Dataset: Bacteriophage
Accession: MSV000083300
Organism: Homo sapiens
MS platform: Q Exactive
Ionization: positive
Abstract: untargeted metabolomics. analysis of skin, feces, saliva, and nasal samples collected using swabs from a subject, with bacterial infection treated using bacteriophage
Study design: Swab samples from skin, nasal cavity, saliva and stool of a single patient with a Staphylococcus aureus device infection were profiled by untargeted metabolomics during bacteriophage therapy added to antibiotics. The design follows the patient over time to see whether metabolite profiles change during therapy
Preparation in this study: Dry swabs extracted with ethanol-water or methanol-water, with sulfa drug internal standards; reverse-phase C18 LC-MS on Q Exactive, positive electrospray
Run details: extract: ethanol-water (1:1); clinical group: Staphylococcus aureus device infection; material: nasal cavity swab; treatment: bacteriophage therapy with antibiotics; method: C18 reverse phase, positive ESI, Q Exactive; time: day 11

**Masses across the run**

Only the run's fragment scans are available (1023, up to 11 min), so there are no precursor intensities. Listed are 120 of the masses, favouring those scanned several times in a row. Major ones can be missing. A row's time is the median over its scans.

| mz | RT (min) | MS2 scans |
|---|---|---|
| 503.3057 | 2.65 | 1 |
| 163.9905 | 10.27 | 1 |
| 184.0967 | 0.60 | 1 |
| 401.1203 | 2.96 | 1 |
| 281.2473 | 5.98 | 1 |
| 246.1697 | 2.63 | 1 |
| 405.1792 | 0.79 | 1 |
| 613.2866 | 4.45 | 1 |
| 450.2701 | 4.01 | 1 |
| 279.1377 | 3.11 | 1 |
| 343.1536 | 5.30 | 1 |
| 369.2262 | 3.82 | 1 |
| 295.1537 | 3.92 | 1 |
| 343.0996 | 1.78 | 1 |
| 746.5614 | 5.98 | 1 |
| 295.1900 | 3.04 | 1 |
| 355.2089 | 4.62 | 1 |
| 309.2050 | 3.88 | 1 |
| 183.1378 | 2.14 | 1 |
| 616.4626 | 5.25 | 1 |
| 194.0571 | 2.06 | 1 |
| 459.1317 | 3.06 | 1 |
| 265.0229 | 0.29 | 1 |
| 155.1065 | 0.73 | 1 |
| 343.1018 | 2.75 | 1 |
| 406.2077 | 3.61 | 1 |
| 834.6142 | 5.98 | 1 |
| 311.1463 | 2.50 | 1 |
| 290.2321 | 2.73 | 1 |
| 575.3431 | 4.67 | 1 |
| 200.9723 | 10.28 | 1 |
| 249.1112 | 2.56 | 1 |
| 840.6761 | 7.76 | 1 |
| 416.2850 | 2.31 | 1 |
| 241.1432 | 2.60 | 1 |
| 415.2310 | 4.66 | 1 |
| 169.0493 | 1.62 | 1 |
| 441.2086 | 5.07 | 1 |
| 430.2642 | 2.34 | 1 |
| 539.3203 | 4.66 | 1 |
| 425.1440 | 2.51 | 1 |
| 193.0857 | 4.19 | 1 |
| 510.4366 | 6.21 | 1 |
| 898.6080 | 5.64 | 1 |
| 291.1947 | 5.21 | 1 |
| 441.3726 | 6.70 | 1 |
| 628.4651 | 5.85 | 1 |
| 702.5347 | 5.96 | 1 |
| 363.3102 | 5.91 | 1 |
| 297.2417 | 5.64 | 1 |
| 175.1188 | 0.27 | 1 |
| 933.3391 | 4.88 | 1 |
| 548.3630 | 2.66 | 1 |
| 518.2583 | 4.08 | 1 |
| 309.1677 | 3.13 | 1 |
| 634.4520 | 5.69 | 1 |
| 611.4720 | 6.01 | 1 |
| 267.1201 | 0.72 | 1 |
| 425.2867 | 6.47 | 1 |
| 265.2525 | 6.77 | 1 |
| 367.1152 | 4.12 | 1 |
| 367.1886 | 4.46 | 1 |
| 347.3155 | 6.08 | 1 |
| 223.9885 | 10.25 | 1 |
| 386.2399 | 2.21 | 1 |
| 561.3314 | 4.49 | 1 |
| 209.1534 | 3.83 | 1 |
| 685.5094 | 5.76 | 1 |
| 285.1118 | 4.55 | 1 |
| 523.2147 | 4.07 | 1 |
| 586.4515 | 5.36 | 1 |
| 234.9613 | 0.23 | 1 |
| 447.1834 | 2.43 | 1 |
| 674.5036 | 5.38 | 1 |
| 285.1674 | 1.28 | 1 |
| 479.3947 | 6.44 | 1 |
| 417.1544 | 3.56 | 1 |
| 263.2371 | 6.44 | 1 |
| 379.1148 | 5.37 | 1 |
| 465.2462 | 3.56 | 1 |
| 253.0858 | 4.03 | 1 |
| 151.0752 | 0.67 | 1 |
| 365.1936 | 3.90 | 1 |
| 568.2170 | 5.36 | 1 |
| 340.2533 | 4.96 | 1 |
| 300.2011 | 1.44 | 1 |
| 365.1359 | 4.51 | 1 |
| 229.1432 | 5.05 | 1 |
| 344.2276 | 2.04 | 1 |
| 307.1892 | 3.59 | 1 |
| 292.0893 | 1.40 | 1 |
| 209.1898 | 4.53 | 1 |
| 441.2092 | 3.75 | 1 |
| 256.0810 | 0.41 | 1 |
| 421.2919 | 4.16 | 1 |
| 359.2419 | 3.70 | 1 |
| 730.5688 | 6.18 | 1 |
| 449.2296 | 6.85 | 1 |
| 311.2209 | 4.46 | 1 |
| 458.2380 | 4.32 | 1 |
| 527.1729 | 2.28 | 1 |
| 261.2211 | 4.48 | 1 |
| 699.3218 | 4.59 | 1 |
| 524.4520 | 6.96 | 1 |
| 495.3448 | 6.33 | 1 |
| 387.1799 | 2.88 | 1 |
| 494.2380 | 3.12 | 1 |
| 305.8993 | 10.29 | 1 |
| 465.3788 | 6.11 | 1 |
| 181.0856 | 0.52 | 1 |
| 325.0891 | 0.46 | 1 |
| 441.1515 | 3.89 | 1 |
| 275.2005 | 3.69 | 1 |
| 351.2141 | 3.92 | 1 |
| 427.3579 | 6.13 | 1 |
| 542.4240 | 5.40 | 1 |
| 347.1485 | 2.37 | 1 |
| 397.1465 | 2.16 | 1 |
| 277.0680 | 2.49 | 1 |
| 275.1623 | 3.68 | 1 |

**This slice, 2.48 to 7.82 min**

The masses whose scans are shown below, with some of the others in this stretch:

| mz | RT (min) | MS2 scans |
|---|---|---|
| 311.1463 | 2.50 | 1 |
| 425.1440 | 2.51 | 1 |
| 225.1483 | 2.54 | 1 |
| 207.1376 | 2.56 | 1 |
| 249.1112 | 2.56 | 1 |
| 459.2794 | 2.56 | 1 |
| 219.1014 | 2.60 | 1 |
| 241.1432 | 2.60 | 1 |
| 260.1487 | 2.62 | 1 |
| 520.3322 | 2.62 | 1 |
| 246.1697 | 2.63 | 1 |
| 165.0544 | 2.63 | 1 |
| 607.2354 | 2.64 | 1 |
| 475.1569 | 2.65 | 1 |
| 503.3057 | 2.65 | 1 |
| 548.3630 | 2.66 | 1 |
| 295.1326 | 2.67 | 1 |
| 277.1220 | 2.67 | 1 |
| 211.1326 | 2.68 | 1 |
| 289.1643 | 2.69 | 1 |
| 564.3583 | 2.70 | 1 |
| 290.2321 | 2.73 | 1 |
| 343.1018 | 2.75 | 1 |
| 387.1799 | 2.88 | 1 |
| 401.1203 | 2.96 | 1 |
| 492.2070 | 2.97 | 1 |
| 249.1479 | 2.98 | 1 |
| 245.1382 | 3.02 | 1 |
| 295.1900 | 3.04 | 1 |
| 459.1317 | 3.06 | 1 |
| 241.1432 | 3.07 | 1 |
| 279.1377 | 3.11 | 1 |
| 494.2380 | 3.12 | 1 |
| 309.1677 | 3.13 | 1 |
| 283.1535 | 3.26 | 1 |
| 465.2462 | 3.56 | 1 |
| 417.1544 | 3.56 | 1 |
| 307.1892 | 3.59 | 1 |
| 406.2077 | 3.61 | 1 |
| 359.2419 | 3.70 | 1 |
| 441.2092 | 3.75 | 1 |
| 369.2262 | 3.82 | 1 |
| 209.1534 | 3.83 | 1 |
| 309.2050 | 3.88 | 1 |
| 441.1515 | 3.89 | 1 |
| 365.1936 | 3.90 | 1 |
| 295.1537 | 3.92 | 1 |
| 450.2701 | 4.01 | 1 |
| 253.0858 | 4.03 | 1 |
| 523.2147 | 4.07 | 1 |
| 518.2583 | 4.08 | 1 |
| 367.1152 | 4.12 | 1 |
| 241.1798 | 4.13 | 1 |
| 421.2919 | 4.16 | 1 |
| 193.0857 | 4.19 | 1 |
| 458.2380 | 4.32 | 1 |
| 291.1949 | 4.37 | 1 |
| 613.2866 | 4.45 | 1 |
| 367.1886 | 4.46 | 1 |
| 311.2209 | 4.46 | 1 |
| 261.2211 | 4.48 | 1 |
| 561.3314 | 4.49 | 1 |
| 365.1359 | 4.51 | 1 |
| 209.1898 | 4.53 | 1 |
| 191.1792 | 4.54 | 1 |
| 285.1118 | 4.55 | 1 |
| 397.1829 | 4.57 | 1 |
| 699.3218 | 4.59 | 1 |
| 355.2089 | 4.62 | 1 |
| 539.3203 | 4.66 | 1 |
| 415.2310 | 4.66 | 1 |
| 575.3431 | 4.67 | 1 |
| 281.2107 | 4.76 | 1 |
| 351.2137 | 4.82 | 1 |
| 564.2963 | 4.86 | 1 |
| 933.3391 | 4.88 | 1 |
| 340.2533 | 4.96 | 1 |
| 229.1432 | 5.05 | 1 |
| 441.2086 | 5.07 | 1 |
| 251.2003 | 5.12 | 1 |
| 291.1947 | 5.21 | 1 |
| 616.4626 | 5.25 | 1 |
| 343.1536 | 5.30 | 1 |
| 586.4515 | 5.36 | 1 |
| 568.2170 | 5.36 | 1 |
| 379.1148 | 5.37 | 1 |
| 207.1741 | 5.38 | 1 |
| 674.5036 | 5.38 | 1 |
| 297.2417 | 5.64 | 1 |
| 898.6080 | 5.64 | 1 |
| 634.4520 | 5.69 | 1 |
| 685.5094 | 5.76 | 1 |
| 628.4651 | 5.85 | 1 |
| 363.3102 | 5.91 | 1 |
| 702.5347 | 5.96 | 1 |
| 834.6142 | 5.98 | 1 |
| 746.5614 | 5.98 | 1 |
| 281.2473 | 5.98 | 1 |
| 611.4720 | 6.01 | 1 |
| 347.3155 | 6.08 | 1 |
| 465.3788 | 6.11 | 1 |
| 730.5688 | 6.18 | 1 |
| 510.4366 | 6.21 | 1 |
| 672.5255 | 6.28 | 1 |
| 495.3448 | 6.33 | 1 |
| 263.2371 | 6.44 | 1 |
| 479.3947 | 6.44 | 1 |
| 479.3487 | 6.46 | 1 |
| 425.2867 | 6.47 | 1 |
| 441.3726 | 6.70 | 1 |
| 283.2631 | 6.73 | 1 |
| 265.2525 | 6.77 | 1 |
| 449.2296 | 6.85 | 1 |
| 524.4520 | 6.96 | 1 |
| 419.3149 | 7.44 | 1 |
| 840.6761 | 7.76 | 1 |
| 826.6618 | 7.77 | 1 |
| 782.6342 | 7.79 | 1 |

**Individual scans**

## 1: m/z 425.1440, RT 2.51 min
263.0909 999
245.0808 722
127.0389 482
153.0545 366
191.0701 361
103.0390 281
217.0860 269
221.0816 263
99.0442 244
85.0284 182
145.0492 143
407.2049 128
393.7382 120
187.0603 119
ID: The ion is C20H25O10+.
Fragment ions: 263.0909 = C14H15O5+; 245.0808 = C14H13O4+; 221.0816 = C12H13O4+; 217.0860 = C13H13O3+; 191.0701 = C11H11O3+; 187.0603 = C8H11O5+; 153.0545 = C8H9O3+; 145.0492 = C6H9O4+; 127.0389 = C6H7O3+; 103.0390 = C4H7O3+; 99.0442 = C5H7O2+; 85.0284 = C4H5O2+

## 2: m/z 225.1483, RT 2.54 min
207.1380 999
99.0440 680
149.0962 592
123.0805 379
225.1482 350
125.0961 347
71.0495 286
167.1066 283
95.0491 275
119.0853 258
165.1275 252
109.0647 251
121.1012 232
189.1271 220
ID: Ion C13H21O3+, likely [M+H]+ of C13H20O3; structure open.
Fragment ions: 225.1482 = C13H21O3+ (precursor); 207.1380 = C13H19O2+ (loss of H2O); 189.1271 = C13H17O+ (loss of 2 H2O); 167.1066 = C10H15O2+ (loss of C3H6O); 165.1275 = C11H17O+ (loss of C2H4O2); 149.0962 = C10H13O+ (loss of C3H8O2); 125.0961 = C8H13O+; 123.0805 = C8H11O+; 121.1012 = C9H13+; 119.0853 = C9H11+; 109.0647 = C7H9O+; 99.0440 = C5H7O2+; 95.0491 = C6H7O+; 71.0495 = C4H7O+

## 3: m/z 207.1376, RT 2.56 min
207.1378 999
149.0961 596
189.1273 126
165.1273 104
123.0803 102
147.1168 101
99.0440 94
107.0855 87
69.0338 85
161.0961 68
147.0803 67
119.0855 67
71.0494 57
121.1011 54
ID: Comes out with scan 2, and together they fit one molecule, C13H20O3, as [M+H]+ there and [M+H-H2O]+ here. So this ion is probably C13H19O2+.
Fragment ions: 207.1378 = C13H19O2+ (precursor); 189.1273 = C13H17O+ (loss of H2O); 165.1273 = C11H17O+ (loss of C2H2O); 161.0961 = C11H13O+ (loss of C2H6O); 149.0961 = C10H13O+ (loss of C3H6O); 147.1168 = C11H15+ (loss of C2H4O2); 147.0803 = C10H11O+ (loss of C3H8O); 123.0803 = C8H11O+ (loss of C5H8O); 121.1011 = C9H13+ (loss of C4H6O2); 119.0855 = C9H11+ (loss of C4H8O2); 107.0855 = C8H11+; 99.0440 = C5H7O2+; 71.0494 = C4H7O+; 69.0338 = C4H5O+

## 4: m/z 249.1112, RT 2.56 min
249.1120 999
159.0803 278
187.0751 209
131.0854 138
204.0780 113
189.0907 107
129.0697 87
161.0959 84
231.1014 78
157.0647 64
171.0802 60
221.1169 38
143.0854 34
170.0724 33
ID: The ion is C14H17O4+.
Fragment ions: 249.1120 = C14H17O4+ (precursor); 231.1014 = C14H15O3+ (loss of H2O); 221.1169 = C13H17O3+ (loss of CO); 204.0780 = C12H12O3+•; 189.0907 = C12H13O2+ (loss of C2H4O2); 187.0751 = C12H11O2+ (loss of C2H6O2); 171.0802 = C12H11O+ (loss of C2H6O3); 170.0724 = C12H10O+•; 161.0959 = C11H13O+ (loss of C3H4O3); 159.0803 = C11H11O+ (loss of C3H6O3); 157.0647 = C11H9O+ (loss of C3H8O3); 143.0854 = C11H11+; 131.0854 = C10H11+; 129.0697 = C10H9+

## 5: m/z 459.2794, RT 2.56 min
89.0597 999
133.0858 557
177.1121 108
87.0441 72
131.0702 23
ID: Best structure, with high confidence: decaethylene glycol, OCCOCCOCCOCCOCCOCCOCCOCCOCCOCCO (C20H42O11, [M+H]+).
Ranked candidates for C20H42O11 [M+H]+: decaethylene glycol, OCCOCCOCCOCCOCCOCCOCCOCCOCCOCCO 92%; none of these 8%
Fragment ions: 177.1121 = C8H17O4+ (piece *CCOCCOCCOCCO); 133.0858 = C6H13O3+ (piece *CCOCCOCCO); 89.0597 = C4H9O2+ (piece *CCOCCO); 87.0441 = C4H7O2+

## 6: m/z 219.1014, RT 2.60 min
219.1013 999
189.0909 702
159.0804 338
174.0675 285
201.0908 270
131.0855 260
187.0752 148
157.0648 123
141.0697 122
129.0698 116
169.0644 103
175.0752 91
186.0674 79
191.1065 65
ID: The ion is C13H15O3+.
Fragment ions: 219.1013 = C13H15O3+ (precursor); 201.0908 = C13H13O2+ (loss of H2O); 191.1065 = C12H15O2+ (loss of CO); 189.0909 = C12H13O2+ (loss of CH2O); 187.0752 = C12H11O2+ (loss of CH4O); 186.0674 = C12H10O2+•; 175.0752 = C11H11O2+ (loss of C2H4O); 174.0675 = C11H10O2+•; 169.0644 = C12H9O+; 159.0804 = C11H11O+ (loss of C2H4O2); 157.0648 = C11H9O+ (loss of C2H6O2); 141.0697 = C11H9+ (loss of C2H6O3); 131.0855 = C10H11+ (loss of C3H4O3); 129.0698 = C10H9+ (loss of C3H6O3)

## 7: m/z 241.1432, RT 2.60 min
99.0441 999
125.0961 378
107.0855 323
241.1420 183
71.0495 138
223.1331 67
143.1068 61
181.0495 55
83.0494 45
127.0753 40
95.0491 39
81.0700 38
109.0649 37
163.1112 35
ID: Ion C13H21O4+, likely [M+H]+ of C13H20O4; structure open.
Ranked candidates for C13H20O4 [M+H]+: 6,6-dimethylundecane-2,5,7,10-tetrone, CC(=O)CCC(=O)C(C)(C)C(=O)CCC(C)=O (in silico) 13%; tridecane-2,5,9,12-tetrone, CC(=O)CCC(=O)CCCC(=O)CCC(C)=O 8%; CC12CCC3(OO1)C(C)(C)CCC(=O)C3(C)O2 3%; none of these 76%
Fragment ions: 241.1420 = C13H21O4+ (precursor); 223.1331 = C13H19O3+ (loss of H2O); 143.1068 = C8H15O2+ (loss of C5H6O2); 127.0753 = C7H11O2+; 125.0961 = C8H13O+; 107.0855 = C8H11+; 99.0441 = C5H7O2+; 83.0494 = C5H7O+; 71.0495 = C4H7O+

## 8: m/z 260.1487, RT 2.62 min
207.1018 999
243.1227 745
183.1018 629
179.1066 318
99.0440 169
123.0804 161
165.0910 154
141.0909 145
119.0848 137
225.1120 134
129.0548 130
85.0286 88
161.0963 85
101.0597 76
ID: The ion is C12H22NO5+.
Fragment ions: 243.1227 = C12H19O5+ (loss of NH3); 225.1120 = C12H17O4+ (loss of H2O + NH3); 207.1018 = C12H15O3+ (loss of 2 H2O + NH3); 183.1018 = C10H15O3+ (loss of C2H7NO2); 179.1066 = C11H15O2+; 165.0910 = C10H13O2+; 161.0963 = C11H13O+; 141.0909 = C8H13O2+; 129.0548 = C6H9O3+; 123.0804 = C8H11O+; 119.0848 = C9H11+; 101.0597 = C5H9O2+; 99.0440 = C5H7O2+; 85.0286 = C4H5O2+

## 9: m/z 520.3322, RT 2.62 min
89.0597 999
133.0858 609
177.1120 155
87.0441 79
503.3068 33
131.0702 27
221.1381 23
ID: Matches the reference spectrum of undecaethylene glycol. Formula C22H46O12, ion [M+NH4]+, structure OCCOCCOCCOCCOCCOCCOCCOCCOCCOCCOCCO. No standard was run, so an isomer is possible.
Fragment ions: 503.3068 = C22H47O12+ (loss of NH3); 221.1381 = C10H21O5+ (piece *CCOCCOCCOCCOCCO); 177.1120 = C8H17O4+ (piece *CCOCCOCCOCCO); 133.0858 = C6H13O3+ (piece *CCOCCOCCO); 131.0702 = C6H11O3+; 89.0597 = C4H9O2+ (piece *CCOCCO); 87.0441 = C4H7O2+

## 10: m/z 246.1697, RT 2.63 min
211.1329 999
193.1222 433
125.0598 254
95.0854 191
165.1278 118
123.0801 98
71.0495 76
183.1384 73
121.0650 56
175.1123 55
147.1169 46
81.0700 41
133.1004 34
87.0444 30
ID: Ion C12H24NO4+, likely [M+NH4]+ of C12H20O4; structure open.
Fragment ions: 211.1329 = C12H19O3+ (loss of H2O + NH3); 193.1222 = C12H17O2+ (loss of 2 H2O + NH3); 183.1384 = C11H19O2+ (loss of CH5NO2); 175.1123 = C12H15O+; 165.1278 = C11H17O+; 147.1169 = C11H15+; 125.0598 = C7H9O2+; 123.0801 = C8H11O+; 121.0650 = C8H9O+; 95.0854 = C7H11+; 81.0700 = C6H9+; 71.0495 = C4H7O+

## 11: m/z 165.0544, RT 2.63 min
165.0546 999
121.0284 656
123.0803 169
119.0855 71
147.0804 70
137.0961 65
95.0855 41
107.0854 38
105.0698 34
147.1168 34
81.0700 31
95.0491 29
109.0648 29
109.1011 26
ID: The ion is C9H9O3+.
Fragment ions: 165.0546 = C9H9O3+ (precursor); 121.0284 = C7H5O2+ (loss of C2H4O); 109.0648 = C7H9O+ (loss of C2O2); 95.0491 = C6H7O+ (loss of C3H2O2); 81.0700 = C6H9+ (loss of C3O3)

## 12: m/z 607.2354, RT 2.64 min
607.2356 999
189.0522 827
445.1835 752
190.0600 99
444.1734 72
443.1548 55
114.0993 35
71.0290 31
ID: Ion C28H40NaO13+, likely [M+Na]+ of C28H40O13; structure open.
Ranked candidates for C28H40O13 [M+Na]+: COc1cc(CC(CO)C(CO)Cc2cc(OC)c(OC3OC(CO)C(O)C(O)C3O)c(OC)c2)cc(OC)c1O 45%; COCC(Cc1cc(OC)c(O)c(OC)c1)C(COC1OC(CO)C(O)C(O)C1O)Cc1cc(O)c(O)c(OC)c1 4%; COc1cc(CC(CO)C(COC2OC(CO)C(O)C(O)C2O)Cc2cc(OC)c(O)c(OC)c2)cc(OC)c1O 3%; none of these 48%
Fragment ions: 607.2356 = C28H40NaO13+ (precursor); 445.1835 = C22H30NaO8+; 443.1548 = C20H27O11+; 190.0600 = C9H11NaO3+•; 189.0522 = C9H10NaO3+

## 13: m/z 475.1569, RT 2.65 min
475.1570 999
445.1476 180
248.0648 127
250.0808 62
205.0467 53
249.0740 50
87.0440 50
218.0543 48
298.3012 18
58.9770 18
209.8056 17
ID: Ion C22H28NaO10+, likely [M+Na]+ of C22H28O10; structure open.
Ranked candidates for C22H28O10 [M+Na]+: COc1cc(C(O)C(CO)Oc2c(OC)cc(C(=O)CCO)cc2OC)cc(OC)c1O (in silico) 11%; COc1cc(C(O)C(CO)Oc2c(OC)cc(C3OC3CO)cc2OC)cc(OC)c1O (in silico) 3%; none of these 86%
Fragment ions: 475.1570 = C22H28NaO10+ (precursor); 445.1476 = C21H26NaO9+ (loss of CH2O); 250.0808 = C11H15NaO5+•; 249.0740 = C11H14NaO5+; 248.0648 = C11H13NaO5+•; 218.0543 = C10H11NaO4+•; 205.0467 = C9H10NaO4+; 87.0440 = C4H7O2+

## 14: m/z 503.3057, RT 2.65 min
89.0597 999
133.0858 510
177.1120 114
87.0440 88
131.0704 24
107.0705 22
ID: Comes out with scan 9, and the two masses fit one molecule, C22H46O12, as [M+NH4]+ there and [M+H]+ here. undecaethylene glycol, C22H46O12, [M+H]+, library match (level 2). SMILES OCCOCCOCCOCCOCCOCCOCCOCCOCCOCCOCCO No standard was run, so an isomer is possible.
Fragment ions: 177.1120 = C8H17O4+ (piece *CCOCCOCCOCCO); 133.0858 = C6H13O3+ (piece *CCOCCOCCO); 131.0704 = C6H11O3+; 107.0705 = C4H11O3+ (piece *OCCOCCO); 89.0597 = C4H9O2+ (piece *CCOCCO); 87.0440 = C4H7O2+

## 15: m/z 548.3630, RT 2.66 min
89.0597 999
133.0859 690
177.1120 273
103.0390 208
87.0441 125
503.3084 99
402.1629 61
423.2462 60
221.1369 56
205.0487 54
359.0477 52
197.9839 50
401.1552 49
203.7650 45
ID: Ion C24H54NO12+, likely [M+NH4]+ of C24H50O12; structure open.
Ranked candidates for C24H50O12 [M+NH4]+: CCOCCOCCOCCOCCOCCOCCOCCOCCOCCOCCOCCO (in silico) 13%; none of these 87%
Fragment ions: 205.0487 = C11H9O4+; 177.1120 = C8H17O4+; 133.0859 = C6H13O3+; 103.0390 = C4H7O3+; 89.0597 = C4H9O2+; 87.0441 = C4H7O2+

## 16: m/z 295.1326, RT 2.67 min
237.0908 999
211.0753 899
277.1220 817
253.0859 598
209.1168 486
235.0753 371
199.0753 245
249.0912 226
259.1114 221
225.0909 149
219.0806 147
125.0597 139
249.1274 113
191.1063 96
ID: The ion is C19H19O3+.
Fragment ions: 277.1220 = C19H17O2+ (loss of H2O); 259.1114 = C19H15O+ (loss of 2 H2O); 253.0859 = C16H13O3+ (loss of C3H6); 249.1274 = C18H17O+ (loss of CH2O2); 249.0912 = C17H13O2+ (loss of C2H6O); 237.0908 = C16H13O2+ (loss of C3H6O); 235.0753 = C16H11O2+ (loss of C3H8O); 225.0909 = C15H13O2+ (loss of C4H6O); 219.0806 = C16H11O+ (loss of C3H8O2); 211.0753 = C14H11O2+ (loss of C5H8O); 199.0753 = C13H11O2+ (loss of C6H8O); 191.1063 = C12H15O2+; 125.0597 = C7H9O2+

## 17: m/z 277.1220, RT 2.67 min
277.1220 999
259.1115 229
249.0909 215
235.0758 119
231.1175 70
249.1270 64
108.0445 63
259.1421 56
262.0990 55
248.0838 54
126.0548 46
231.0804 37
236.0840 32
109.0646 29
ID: The ion is C19H17O2+.
Fragment ions: 277.1220 = C19H17O2+ (precursor); 262.0990 = C18H14O2+•; 259.1115 = C19H15O+ (loss of H2O); 249.1270 = C18H17O+ (loss of CO); 249.0909 = C17H13O2+ (loss of C2H4); 248.0838 = C17H12O2+•; 236.0840 = C16H12O2+•; 235.0758 = C16H11O2+ (loss of C3H6); 231.1175 = C18H15+ (loss of CH2O2); 231.0804 = C17H11O+ (loss of C2H6O); 109.0646 = C7H9O+

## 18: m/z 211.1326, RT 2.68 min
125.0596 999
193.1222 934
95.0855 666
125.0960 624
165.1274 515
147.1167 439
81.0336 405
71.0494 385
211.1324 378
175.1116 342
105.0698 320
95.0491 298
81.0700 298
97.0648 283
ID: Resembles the [M+H-H2O]+ spectrum of 2-(6-hydroxy-6-methyloctyl)-2H-furan-5-one (CCC(C)(O)CCCCCC1C=CC(=O)O1, m/z 209.1536); the precursor differs by +O -CH2. Ion formula C12H19O3+. The scaffold is a hypothesis.
Fragment ions: 211.1324 = C12H19O3+ (precursor); 193.1222 = C12H17O2+ (loss of H2O); 175.1116 = C12H15O+ (loss of 2 H2O); 165.1274 = C11H17O+ (loss of CH2O2); 147.1167 = C11H15+ (loss of CH2O2 + H2O); 125.0960 = C8H13O+ (loss of C4H6O2); 125.0596 = C7H9O2+ (loss of C5H10O); 105.0698 = C8H9+; 97.0648 = C6H9O+; 95.0855 = C7H11+; 95.0491 = C6H7O+; 81.0700 = C6H9+; 81.0336 = C5H5O+; 71.0494 = C4H7O+

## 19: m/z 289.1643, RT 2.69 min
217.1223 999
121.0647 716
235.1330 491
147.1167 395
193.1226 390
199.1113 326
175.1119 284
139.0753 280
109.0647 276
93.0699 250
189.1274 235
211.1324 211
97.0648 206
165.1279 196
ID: Ion C14H25O6+, likely [M+H]+ of C14H24O6; structure open.
Ranked candidates for C14H24O6 [M+H]+: 3,10-dihydroxy-4,9-dimethyldodec-6-enedioic acid, CC(CC=CCC(C)C(O)CC(=O)O)C(O)CC(=O)O 30%; none of these 70%
Fragment ions: 235.1330 = C14H19O3+ (loss of 3 H2O); 217.1223 = C14H17O2+; 211.1324 = C12H19O3+ (loss of C2H6O3); 199.1113 = C14H15O+; 193.1226 = C12H17O2+; 189.1274 = C13H17O+; 175.1119 = C12H15O+; 165.1279 = C11H17O+; 147.1167 = C11H15+; 139.0753 = C8H11O2+; 121.0647 = C8H9O+; 109.0647 = C7H9O+; 97.0648 = C6H9O+; 93.0699 = C7H9+

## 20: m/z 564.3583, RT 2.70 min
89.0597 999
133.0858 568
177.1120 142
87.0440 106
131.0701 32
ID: dodecaethylene glycol, C24H50O13, [M+NH4]+, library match (level 2). SMILES OCCOCCOCCOCCOCCOCCOCCOCCOCCOCCOCCOCCO.
Fragment ions: 177.1120 = C8H17O4+ (piece *CCOCCOCCOCCO); 133.0858 = C6H13O3+ (piece *CCOCCOCCO); 131.0701 = C6H11O3+; 89.0597 = C4H9O2+ (piece *CCOCCO); 87.0440 = C4H7O2+

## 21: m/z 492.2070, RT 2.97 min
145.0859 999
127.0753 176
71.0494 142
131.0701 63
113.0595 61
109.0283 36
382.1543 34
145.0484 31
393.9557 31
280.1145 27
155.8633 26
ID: Ion C21H34NO12+, likely [M+NH4]+ of C21H30O12; structure open.
Fragment ions: 145.0859 = C7H13O3+; 131.0701 = C6H11O3+; 127.0753 = C7H11O2+; 113.0595 = C6H9O2+; 71.0494 = C4H7O+

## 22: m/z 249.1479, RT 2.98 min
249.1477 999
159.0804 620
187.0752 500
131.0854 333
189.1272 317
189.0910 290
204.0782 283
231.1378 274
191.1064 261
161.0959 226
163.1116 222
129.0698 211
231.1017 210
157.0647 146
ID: The ion is C15H21O3+.
Fragment ions: 249.1477 = C15H21O3+ (precursor); 231.1378 = C15H19O2+ (loss of H2O); 191.1064 = C12H15O2+ (loss of C3H6O); 189.1272 = C13H17O+ (loss of C2H4O2); 189.0910 = C12H13O2+ (loss of C3H8O); 187.0752 = C12H11O2+; 163.1116 = C11H15O+ (loss of C4H6O2); 161.0959 = C11H13O+ (loss of C4H8O2); 159.0804 = C11H11O+ (loss of C4H10O2); 131.0854 = C10H11+; 129.0698 = C10H9+

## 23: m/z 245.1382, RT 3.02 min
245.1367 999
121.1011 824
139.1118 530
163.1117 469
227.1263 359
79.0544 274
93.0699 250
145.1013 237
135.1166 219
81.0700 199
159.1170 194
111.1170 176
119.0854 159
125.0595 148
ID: Ion C12H21O5+, likely [M+H]+ of C12H20O5; structure open.
Ranked candidates for C12H20O5 [M+H]+: Pandangolide 1a, CC1CCCCCC(O)C(=O)C(O)CC(=O)O1 9%; 6-[5-(carboxymethyl)oxolan-2-yl]hexanoic acid, O=C(O)CCCCCC1CCC(CC(=O)O)O1 5%; O=C(O)CCCCCCCC1OC(=O)CC1O 3%; none of these 83%
Fragment ions: 245.1367 = C12H21O5+ (precursor); 163.1117 = C11H15O+; 145.1013 = C11H13+; 139.1118 = C9H15O+; 135.1166 = C10H15+; 125.0595 = C7H9O2+; 121.1011 = C9H13+; 119.0854 = C9H11+; 111.1170 = C8H15+; 93.0699 = C7H9+; 81.0700 = C6H9+; 79.0544 = C6H7+

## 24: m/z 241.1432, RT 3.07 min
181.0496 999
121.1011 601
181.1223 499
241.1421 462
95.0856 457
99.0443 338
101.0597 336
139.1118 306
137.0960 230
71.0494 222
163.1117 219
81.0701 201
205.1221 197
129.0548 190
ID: Best ion formula, uncertain: C13H21O4+.
Fragment ions: 241.1421 = C13H21O4+ (precursor); 205.1221 = C13H17O2+ (loss of 2 H2O); 181.1223 = C11H17O2+ (loss of C2H4O2); 163.1117 = C11H15O+ (loss of C2H6O3); 139.1118 = C9H15O+; 137.0960 = C9H13O+; 129.0548 = C6H9O3+; 121.1011 = C9H13+; 101.0597 = C5H9O2+; 99.0443 = C5H7O2+; 95.0856 = C7H11+; 81.0701 = C6H9+; 71.0494 = C4H7O+

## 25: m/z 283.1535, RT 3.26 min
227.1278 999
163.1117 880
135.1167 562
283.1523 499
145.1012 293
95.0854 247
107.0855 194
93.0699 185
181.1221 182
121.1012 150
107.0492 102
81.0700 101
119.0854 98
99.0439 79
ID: The ion is C15H23O5+.
Fragment ions: 283.1523 = C15H23O5+ (precursor); 227.1278 = C12H19O4+ (loss of C3H4O); 181.1221 = C11H17O2+; 163.1117 = C11H15O+; 145.1012 = C11H13+; 135.1167 = C10H15+; 121.1012 = C9H13+; 119.0854 = C9H11+; 107.0855 = C8H11+; 107.0492 = C7H7O+; 99.0439 = C5H7O2+; 95.0854 = C7H11+; 93.0699 = C7H9+; 81.0700 = C6H9+

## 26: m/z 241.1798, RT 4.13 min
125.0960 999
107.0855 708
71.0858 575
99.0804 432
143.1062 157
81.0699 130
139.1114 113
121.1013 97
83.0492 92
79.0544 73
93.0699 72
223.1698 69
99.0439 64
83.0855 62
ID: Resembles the [M+H]+ spectrum of FA 18:3;O (m/z 295.2268); the precursor differs by -C4H6. Ion C14H25O3+, neutral C14H24O3. Treat the relationship as a lead only.
Fragment ions: 223.1698 = C14H23O2+ (loss of H2O); 125.0960 = C8H13O+; 121.1013 = C9H13+; 107.0855 = C8H11+; 99.0804 = C6H11O+; 93.0699 = C7H9+; 83.0855 = C6H11+; 83.0492 = C5H7O+; 81.0699 = C6H9+; 79.0544 = C6H7+; 71.0858 = C5H11+

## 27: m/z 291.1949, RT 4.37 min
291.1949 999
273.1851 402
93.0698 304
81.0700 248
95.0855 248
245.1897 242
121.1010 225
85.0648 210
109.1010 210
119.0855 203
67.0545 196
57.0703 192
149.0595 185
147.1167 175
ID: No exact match. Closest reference: FA 18:3;O ([M+H-H2O]+ 277.2162), shifted by +13.9793 (+O -H2). That gives C18H27O3+. The formula is firmer than the structure.
Fragment ions: 291.1949 = C18H27O3+ (precursor); 273.1851 = C18H25O2+ (loss of H2O); 147.1167 = C11H15+; 121.1010 = C9H13+; 119.0855 = C9H11+; 109.1010 = C8H13+; 95.0855 = C7H11+; 93.0698 = C7H9+; 85.0648 = C5H9O+; 81.0700 = C6H9+; 67.0545 = C5H7+; 57.0703 = C4H9+

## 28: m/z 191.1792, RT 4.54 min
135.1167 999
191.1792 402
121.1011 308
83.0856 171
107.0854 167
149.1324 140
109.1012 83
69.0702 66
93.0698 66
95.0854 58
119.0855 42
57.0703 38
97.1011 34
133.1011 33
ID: The ion is C14H23+.
Fragment ions: 191.1792 = C14H23+ (precursor); 149.1324 = C11H17+ (loss of C3H6); 135.1167 = C10H15+ (loss of C4H8); 121.1011 = C9H13+ (loss of C5H10); 119.0855 = C9H11+ (loss of C5H12); 109.1012 = C8H13+ (loss of C6H10); 107.0854 = C8H11+ (loss of C6H12); 95.0854 = C7H11+ (loss of C7H12); 93.0698 = C7H9+ (loss of C7H14); 83.0856 = C6H11+; 69.0702 = C5H9+

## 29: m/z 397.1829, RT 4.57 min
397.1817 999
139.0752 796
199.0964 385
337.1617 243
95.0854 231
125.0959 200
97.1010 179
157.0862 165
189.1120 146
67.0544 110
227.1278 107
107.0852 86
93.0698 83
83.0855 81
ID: Ion C18H30NaO8+, likely [M+Na]+ of C18H30O8; structure open.
Fragment ions: 397.1817 = C18H30NaO8+ (precursor); 337.1617 = C16H26NaO6+ (loss of C2H4O2); 227.1278 = C12H19O4+; 199.0964 = C10H15O4+; 189.1120 = C9H17O4+; 157.0862 = C8H13O3+; 139.0752 = C8H11O2+; 125.0959 = C8H13O+; 107.0852 = C8H11+; 97.1010 = C7H13+; 95.0854 = C7H11+; 93.0698 = C7H9+; 83.0855 = C6H11+; 67.0544 = C5H7+

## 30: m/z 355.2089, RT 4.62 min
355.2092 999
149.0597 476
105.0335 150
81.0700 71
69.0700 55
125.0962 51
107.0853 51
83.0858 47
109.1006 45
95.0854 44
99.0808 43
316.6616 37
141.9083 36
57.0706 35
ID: Tentative formulas, best first: C17H32NaO6+, score 0.27. Fragments with one fitting formula: 125.0962 C8H13O+, 109.1006 C8H13+, 107.0853 C8H11+, 99.0808 C6H11O+, 95.0854 C7H11+, 83.0858 C6H11+, 81.0700 C6H9+, 69.0700 C5H9+.

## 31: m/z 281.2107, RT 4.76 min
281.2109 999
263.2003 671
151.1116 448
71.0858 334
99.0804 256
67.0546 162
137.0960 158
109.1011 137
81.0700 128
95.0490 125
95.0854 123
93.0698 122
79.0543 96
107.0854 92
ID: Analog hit: FA 18:2;O | [M+H-H2O]+ | delta +1.9793 | +O -CH2. That gives C17H29O3+. Treat the relationship as a lead only.
Fragment ions: 281.2109 = C17H29O3+ (precursor); 263.2003 = C17H27O2+ (loss of H2O); 151.1116 = C10H15O+; 137.0960 = C9H13O+; 109.1011 = C8H13+; 107.0854 = C8H11+; 99.0804 = C6H11O+; 95.0854 = C7H11+; 95.0490 = C6H7O+; 93.0698 = C7H9+; 81.0700 = C6H9+; 79.0543 = C6H7+; 71.0858 = C5H11+; 67.0546 = C5H7+

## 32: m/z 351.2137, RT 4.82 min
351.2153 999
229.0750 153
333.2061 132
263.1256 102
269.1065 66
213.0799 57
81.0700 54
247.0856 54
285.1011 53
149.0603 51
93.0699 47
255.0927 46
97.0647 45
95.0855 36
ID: Ion C18H32NaO5+, likely [M+Na]+ of C18H32O5; structure open.

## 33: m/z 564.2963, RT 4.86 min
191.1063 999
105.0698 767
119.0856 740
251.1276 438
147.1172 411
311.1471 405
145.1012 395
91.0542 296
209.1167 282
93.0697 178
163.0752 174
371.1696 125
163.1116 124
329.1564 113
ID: Tentative formulas, best first: C28H47NNaO7S+, score 0.33. Fragments with one fitting formula: 163.1116 C11H15O+, 147.1172 C11H15+, 145.1012 C11H13+, 119.0856 C9H11+, 105.0698 C8H9+, 93.0697 C7H9+, 91.0542 C7H7+. Possible markers: 91.0542 (benzyl or tropylium).

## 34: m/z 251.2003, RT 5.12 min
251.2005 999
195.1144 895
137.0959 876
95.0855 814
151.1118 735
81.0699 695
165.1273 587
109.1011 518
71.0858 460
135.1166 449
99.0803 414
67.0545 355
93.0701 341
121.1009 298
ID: The ion is C16H27O2+.
Fragment ions: 251.2005 = C16H27O2+ (precursor); 165.1273 = C11H17O+ (loss of C5H10O); 151.1118 = C10H15O+; 137.0959 = C9H13O+; 135.1166 = C10H15+; 121.1009 = C9H13+; 109.1011 = C8H13+; 99.0803 = C6H11O+; 95.0855 = C7H11+; 93.0701 = C7H9+; 81.0699 = C6H9+; 71.0858 = C5H11+; 67.0545 = C5H7+

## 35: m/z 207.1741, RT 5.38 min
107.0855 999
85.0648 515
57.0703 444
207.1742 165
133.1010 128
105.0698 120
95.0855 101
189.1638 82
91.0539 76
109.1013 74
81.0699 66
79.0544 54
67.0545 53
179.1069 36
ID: The ion is C14H23O+.
Fragment ions: 207.1742 = C14H23O+ (precursor); 189.1638 = C14H21+ (loss of H2O); 133.1010 = C10H13+ (loss of C4H10O); 109.1013 = C8H13+ (loss of C6H10O); 107.0855 = C8H11+; 105.0698 = C8H9+; 95.0855 = C7H11+; 91.0539 = C7H7+; 85.0648 = C5H9O+; 81.0699 = C6H9+; 79.0544 = C6H7+; 67.0545 = C5H7+; 57.0703 = C4H9+

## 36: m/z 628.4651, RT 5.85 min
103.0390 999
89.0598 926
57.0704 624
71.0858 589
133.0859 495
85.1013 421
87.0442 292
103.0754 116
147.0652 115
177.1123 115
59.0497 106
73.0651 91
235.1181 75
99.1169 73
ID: Ion C31H66NO11+, likely [M+NH4]+ of C31H62O11; structure open. Class: Carboxylic acids and derivatives.
Ranked candidates for C31H62O11 [M+NH4]+: CCCCCCCCCCCCCOCCOCCOCCOCCOCCOCCOCCOCCOCC(=O)O 49%; none of these 51%
Fragment ions: 235.1181 = C10H19O6+; 177.1123 = C8H17O4+; 147.0652 = C6H11O4+; 133.0859 = C6H13O3+; 103.0754 = C5H11O2+; 103.0390 = C4H7O3+; 99.1169 = C7H15+; 89.0598 = C4H9O2+; 87.0442 = C4H7O2+; 85.1013 = C6H13+; 73.0651 = C4H9O+; 71.0858 = C5H11+; 59.0497 = C3H7O+; 57.0704 = C4H9+

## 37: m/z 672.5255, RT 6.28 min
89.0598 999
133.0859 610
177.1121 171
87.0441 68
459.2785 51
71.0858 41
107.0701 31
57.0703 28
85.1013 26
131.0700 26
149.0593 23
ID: Ion C34H74NO11+, likely [M+NH4]+ of C34H70O11; structure open. Class: Organooxygen compounds.
Ranked candidates for C34H70O11 [M+NH4]+: CCCCCCCCCCCCCCOCCOCCOCCOCCOCCOCCOCCOCCOCCOCCO 28%; CCCCCCCCCCCCC(C)OCCOCCOCCOCCOCCOCCOCCOCCOCCOCCO (in silico) 5%; none of these 67%
Fragment ions: 459.2785 = C20H43O11+; 177.1121 = C8H17O4+; 133.0859 = C6H13O3+; 89.0598 = C4H9O2+; 87.0441 = C4H7O2+; 71.0858 = C5H11+

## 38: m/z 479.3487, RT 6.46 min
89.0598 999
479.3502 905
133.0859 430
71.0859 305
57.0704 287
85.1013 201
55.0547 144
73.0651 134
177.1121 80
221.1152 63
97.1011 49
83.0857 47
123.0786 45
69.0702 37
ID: The ion is C30H48NaO3+. Another ion of the same compound would help confirm this.
Fragment ions: 479.3502 = C30H48NaO3+ (precursor); 221.1152 = C11H18NaO3+; 123.0786 = C6H12NaO+; 97.1011 = C7H13+; 85.1013 = C6H13+; 83.0857 = C6H11+; 73.0651 = C4H9O+; 71.0859 = C5H11+; 57.0704 = C4H9+; 55.0547 = C4H7+

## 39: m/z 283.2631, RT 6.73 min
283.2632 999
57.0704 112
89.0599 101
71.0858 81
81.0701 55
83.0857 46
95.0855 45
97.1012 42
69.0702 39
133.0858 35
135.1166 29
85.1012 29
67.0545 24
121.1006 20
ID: The ion is C18H35O2+. May be an in-source fragment.
Fragment ions: 283.2632 = C18H35O2+ (precursor); 135.1166 = C10H15+; 121.1006 = C9H13+; 97.1012 = C7H13+; 95.0855 = C7H11+; 85.1012 = C6H13+; 83.0857 = C6H11+; 81.0701 = C6H9+; 71.0858 = C5H11+; 69.0702 = C5H9+; 67.0545 = C5H7+; 57.0704 = C4H9+

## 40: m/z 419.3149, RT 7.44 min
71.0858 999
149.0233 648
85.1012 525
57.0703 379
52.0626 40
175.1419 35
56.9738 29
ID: Formula only (level 4): C26H42O4, [M+H]+.
Fragment ions: 149.0233 = C8H5O3+; 85.1012 = C6H13+; 71.0858 = C5H11+; 57.0703 = C4H9+

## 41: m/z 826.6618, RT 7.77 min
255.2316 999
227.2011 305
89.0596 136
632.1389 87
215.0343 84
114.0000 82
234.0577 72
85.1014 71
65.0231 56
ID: Fragments with one fitting formula: 89.0596 C4H9O2+, 85.1014 C6H13+.

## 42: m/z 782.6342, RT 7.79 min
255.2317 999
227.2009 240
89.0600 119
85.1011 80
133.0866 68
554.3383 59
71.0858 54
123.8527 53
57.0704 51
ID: Fragments with one fitting formula: 89.0600 C4H9O2+, 85.1011 C6H13+, 71.0858 C5H11+, 57.0704 C4H9+.

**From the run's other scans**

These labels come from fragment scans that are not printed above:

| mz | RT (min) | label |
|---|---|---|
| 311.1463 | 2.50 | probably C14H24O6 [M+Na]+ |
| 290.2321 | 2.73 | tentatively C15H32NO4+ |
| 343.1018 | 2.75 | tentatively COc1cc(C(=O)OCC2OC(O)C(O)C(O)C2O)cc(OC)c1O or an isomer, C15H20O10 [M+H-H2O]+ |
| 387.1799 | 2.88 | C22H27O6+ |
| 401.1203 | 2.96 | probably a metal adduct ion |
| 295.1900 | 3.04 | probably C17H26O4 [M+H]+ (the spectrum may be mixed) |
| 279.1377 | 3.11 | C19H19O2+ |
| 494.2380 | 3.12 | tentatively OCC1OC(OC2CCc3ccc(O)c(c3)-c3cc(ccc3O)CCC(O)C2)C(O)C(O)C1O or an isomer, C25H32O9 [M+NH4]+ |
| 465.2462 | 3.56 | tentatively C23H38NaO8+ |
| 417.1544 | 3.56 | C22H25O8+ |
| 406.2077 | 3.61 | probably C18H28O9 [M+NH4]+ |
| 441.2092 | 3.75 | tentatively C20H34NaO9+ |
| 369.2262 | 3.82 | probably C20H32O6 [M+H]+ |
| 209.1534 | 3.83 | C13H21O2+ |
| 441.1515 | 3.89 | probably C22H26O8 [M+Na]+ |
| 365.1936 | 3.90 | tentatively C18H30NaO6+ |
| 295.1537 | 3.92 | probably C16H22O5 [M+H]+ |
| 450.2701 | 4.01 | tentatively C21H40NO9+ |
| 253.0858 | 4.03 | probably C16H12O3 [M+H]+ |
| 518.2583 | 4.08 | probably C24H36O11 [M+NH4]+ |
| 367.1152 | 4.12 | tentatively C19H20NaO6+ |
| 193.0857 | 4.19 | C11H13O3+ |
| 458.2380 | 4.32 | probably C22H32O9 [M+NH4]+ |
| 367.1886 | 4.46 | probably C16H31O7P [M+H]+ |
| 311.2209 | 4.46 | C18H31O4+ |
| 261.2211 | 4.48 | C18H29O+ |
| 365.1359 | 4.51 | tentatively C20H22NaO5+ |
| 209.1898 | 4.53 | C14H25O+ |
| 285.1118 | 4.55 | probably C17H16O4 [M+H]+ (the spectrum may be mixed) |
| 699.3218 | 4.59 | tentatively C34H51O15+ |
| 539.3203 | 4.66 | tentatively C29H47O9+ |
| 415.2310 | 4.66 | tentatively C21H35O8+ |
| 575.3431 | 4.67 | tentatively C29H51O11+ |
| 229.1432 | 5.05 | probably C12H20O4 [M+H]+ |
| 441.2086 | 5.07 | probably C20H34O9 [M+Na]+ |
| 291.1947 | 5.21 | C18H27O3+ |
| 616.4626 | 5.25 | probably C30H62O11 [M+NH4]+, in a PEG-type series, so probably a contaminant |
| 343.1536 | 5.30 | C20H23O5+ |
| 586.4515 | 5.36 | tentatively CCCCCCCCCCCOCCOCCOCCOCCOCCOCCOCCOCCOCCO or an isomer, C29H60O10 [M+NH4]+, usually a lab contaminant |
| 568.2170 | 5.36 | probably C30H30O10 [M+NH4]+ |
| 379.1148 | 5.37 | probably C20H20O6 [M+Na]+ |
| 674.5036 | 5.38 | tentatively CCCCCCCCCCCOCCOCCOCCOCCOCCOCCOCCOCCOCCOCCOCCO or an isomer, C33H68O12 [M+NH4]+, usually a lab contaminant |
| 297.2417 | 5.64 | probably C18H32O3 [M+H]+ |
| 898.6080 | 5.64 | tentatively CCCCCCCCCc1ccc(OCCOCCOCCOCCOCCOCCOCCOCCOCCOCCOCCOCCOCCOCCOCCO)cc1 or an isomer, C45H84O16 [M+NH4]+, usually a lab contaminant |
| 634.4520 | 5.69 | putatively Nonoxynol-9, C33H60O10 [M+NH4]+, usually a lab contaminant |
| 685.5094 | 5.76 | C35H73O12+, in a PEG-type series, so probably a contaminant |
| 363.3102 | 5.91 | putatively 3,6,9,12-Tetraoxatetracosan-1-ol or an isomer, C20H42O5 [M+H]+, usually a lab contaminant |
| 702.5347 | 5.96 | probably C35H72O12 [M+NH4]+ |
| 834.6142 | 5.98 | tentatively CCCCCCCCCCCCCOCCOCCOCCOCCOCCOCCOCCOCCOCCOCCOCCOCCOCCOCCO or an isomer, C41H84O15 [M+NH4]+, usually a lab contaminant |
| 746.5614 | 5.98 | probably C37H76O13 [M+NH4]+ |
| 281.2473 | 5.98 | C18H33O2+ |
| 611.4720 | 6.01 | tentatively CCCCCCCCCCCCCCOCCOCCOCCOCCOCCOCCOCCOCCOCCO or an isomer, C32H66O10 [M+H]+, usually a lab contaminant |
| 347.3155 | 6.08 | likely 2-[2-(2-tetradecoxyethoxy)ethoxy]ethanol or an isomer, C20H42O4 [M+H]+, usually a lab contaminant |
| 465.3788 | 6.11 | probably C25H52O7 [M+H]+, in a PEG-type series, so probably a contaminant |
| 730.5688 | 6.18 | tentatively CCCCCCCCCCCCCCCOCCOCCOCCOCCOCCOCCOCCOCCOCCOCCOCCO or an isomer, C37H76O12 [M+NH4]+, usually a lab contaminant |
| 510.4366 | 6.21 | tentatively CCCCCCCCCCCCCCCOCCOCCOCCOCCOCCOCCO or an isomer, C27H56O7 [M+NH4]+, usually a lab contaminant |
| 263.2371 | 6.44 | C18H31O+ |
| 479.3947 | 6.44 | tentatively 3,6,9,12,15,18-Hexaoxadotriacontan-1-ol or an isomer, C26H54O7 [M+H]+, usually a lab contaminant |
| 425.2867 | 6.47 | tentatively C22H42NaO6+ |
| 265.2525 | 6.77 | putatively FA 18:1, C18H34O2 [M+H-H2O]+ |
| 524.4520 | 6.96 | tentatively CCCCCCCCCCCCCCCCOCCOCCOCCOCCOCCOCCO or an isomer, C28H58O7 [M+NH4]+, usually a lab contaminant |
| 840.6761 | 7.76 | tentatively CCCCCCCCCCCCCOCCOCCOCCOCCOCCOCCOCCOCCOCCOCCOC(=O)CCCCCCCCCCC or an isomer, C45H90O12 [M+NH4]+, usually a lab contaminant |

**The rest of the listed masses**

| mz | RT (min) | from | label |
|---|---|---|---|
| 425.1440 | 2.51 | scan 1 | C20H25O10+ |
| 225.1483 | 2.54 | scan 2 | probably C13H20O3 [M+H]+ |
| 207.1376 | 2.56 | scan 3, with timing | probably [M+H-H2O]+ of the molecule that gives 225.1483 (C13H20O3) |
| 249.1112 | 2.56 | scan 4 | C14H17O4+ |
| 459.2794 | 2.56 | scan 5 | decaethylene glycol, C20H42O11 [M+H]+, usually a lab contaminant |
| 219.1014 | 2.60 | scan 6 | C13H15O3+ |
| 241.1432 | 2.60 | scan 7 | probably C13H20O4 [M+H]+ |
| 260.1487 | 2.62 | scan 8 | C12H22NO5+ |
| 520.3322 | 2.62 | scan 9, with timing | probably [M+NH4]+ of the molecule that gives 503.3057 (putatively undecaethylene glycol), usually a lab contaminant |
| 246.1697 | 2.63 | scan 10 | probably C12H20O4 [M+NH4]+ |
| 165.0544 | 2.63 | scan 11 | C9H9O3+ |
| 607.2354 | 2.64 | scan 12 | probably C28H40O13 [M+Na]+ |
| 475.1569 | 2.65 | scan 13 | probably C22H28O10 [M+Na]+ |
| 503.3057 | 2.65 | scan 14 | putatively undecaethylene glycol, C22H46O12 [M+H]+, usually a lab contaminant |
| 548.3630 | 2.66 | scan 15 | probably C24H50O12 [M+NH4]+, in a PEG-type series, so probably a contaminant |
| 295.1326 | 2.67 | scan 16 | C19H19O3+ |
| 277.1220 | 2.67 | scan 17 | C19H17O2+ |
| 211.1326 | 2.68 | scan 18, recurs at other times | C12H19O3+ (perhaps background, or a peak's tail) |
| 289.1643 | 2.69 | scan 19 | probably C14H24O6 [M+H]+ |
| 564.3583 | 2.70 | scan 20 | putatively dodecaethylene glycol, C24H50O13 [M+NH4]+, usually a lab contaminant |
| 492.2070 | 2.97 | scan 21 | probably C21H30O12 [M+NH4]+ |
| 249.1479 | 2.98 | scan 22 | C15H21O3+ |
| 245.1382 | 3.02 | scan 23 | probably C12H20O5 [M+H]+ |
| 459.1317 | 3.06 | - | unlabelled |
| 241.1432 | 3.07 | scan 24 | tentatively C13H21O4+ |
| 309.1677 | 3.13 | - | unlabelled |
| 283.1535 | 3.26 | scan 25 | C15H23O5+ |
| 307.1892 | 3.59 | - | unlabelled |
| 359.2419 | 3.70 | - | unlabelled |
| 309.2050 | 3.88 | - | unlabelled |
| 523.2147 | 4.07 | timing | probably [M+Na]+ of the molecule that gives 518.2583 (C24H36O11) |
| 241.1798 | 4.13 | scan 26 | probably C14H24O3 [M+H]+ |
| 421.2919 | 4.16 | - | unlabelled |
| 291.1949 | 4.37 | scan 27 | C18H27O3+ |
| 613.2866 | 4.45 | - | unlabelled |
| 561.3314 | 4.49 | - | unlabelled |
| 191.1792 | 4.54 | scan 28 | C14H23+ |
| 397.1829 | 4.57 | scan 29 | probably C18H30O8 [M+Na]+ |
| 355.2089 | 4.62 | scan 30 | unlabelled |
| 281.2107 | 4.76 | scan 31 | C17H29O3+ |
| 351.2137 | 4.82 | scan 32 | probably C18H32O5 [M+Na]+ |
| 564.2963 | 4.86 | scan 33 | unlabelled |
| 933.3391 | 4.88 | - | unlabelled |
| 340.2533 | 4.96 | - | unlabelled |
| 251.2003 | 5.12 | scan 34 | C16H27O2+ |
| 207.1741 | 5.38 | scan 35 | C14H23O+ |
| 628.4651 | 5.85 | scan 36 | probably C31H62O11 [M+NH4]+ |
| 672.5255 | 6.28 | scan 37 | probably C34H70O11 [M+NH4]+, in a PEG-type series, so probably a contaminant |
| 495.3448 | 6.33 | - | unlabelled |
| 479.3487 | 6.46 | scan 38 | probably C30H48NaO3+ |
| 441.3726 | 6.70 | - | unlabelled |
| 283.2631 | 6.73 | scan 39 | C18H35O2+ |
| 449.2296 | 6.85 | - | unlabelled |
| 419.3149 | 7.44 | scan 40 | probably C26H42O4 [M+H]+ |
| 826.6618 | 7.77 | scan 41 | unlabelled |
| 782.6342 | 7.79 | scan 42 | unlabelled |

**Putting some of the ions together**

- At 2.54 min, 2 masses probably come from one molecule, C13H20O3: 225.1483 [M+H]+ and 207.1376 [M+H-H2O]+.
- At 2.65 min, 2 masses probably come from one molecule, putatively undecaethylene glycol (C22H46O12), usually a lab contaminant: 503.3057 [M+H]+ and 520.3322 [M+NH4]+.
- At 4.08 min, 2 masses probably come from one molecule, C24H36O11: 518.2583 [M+NH4]+ and 523.2147 [M+Na]+.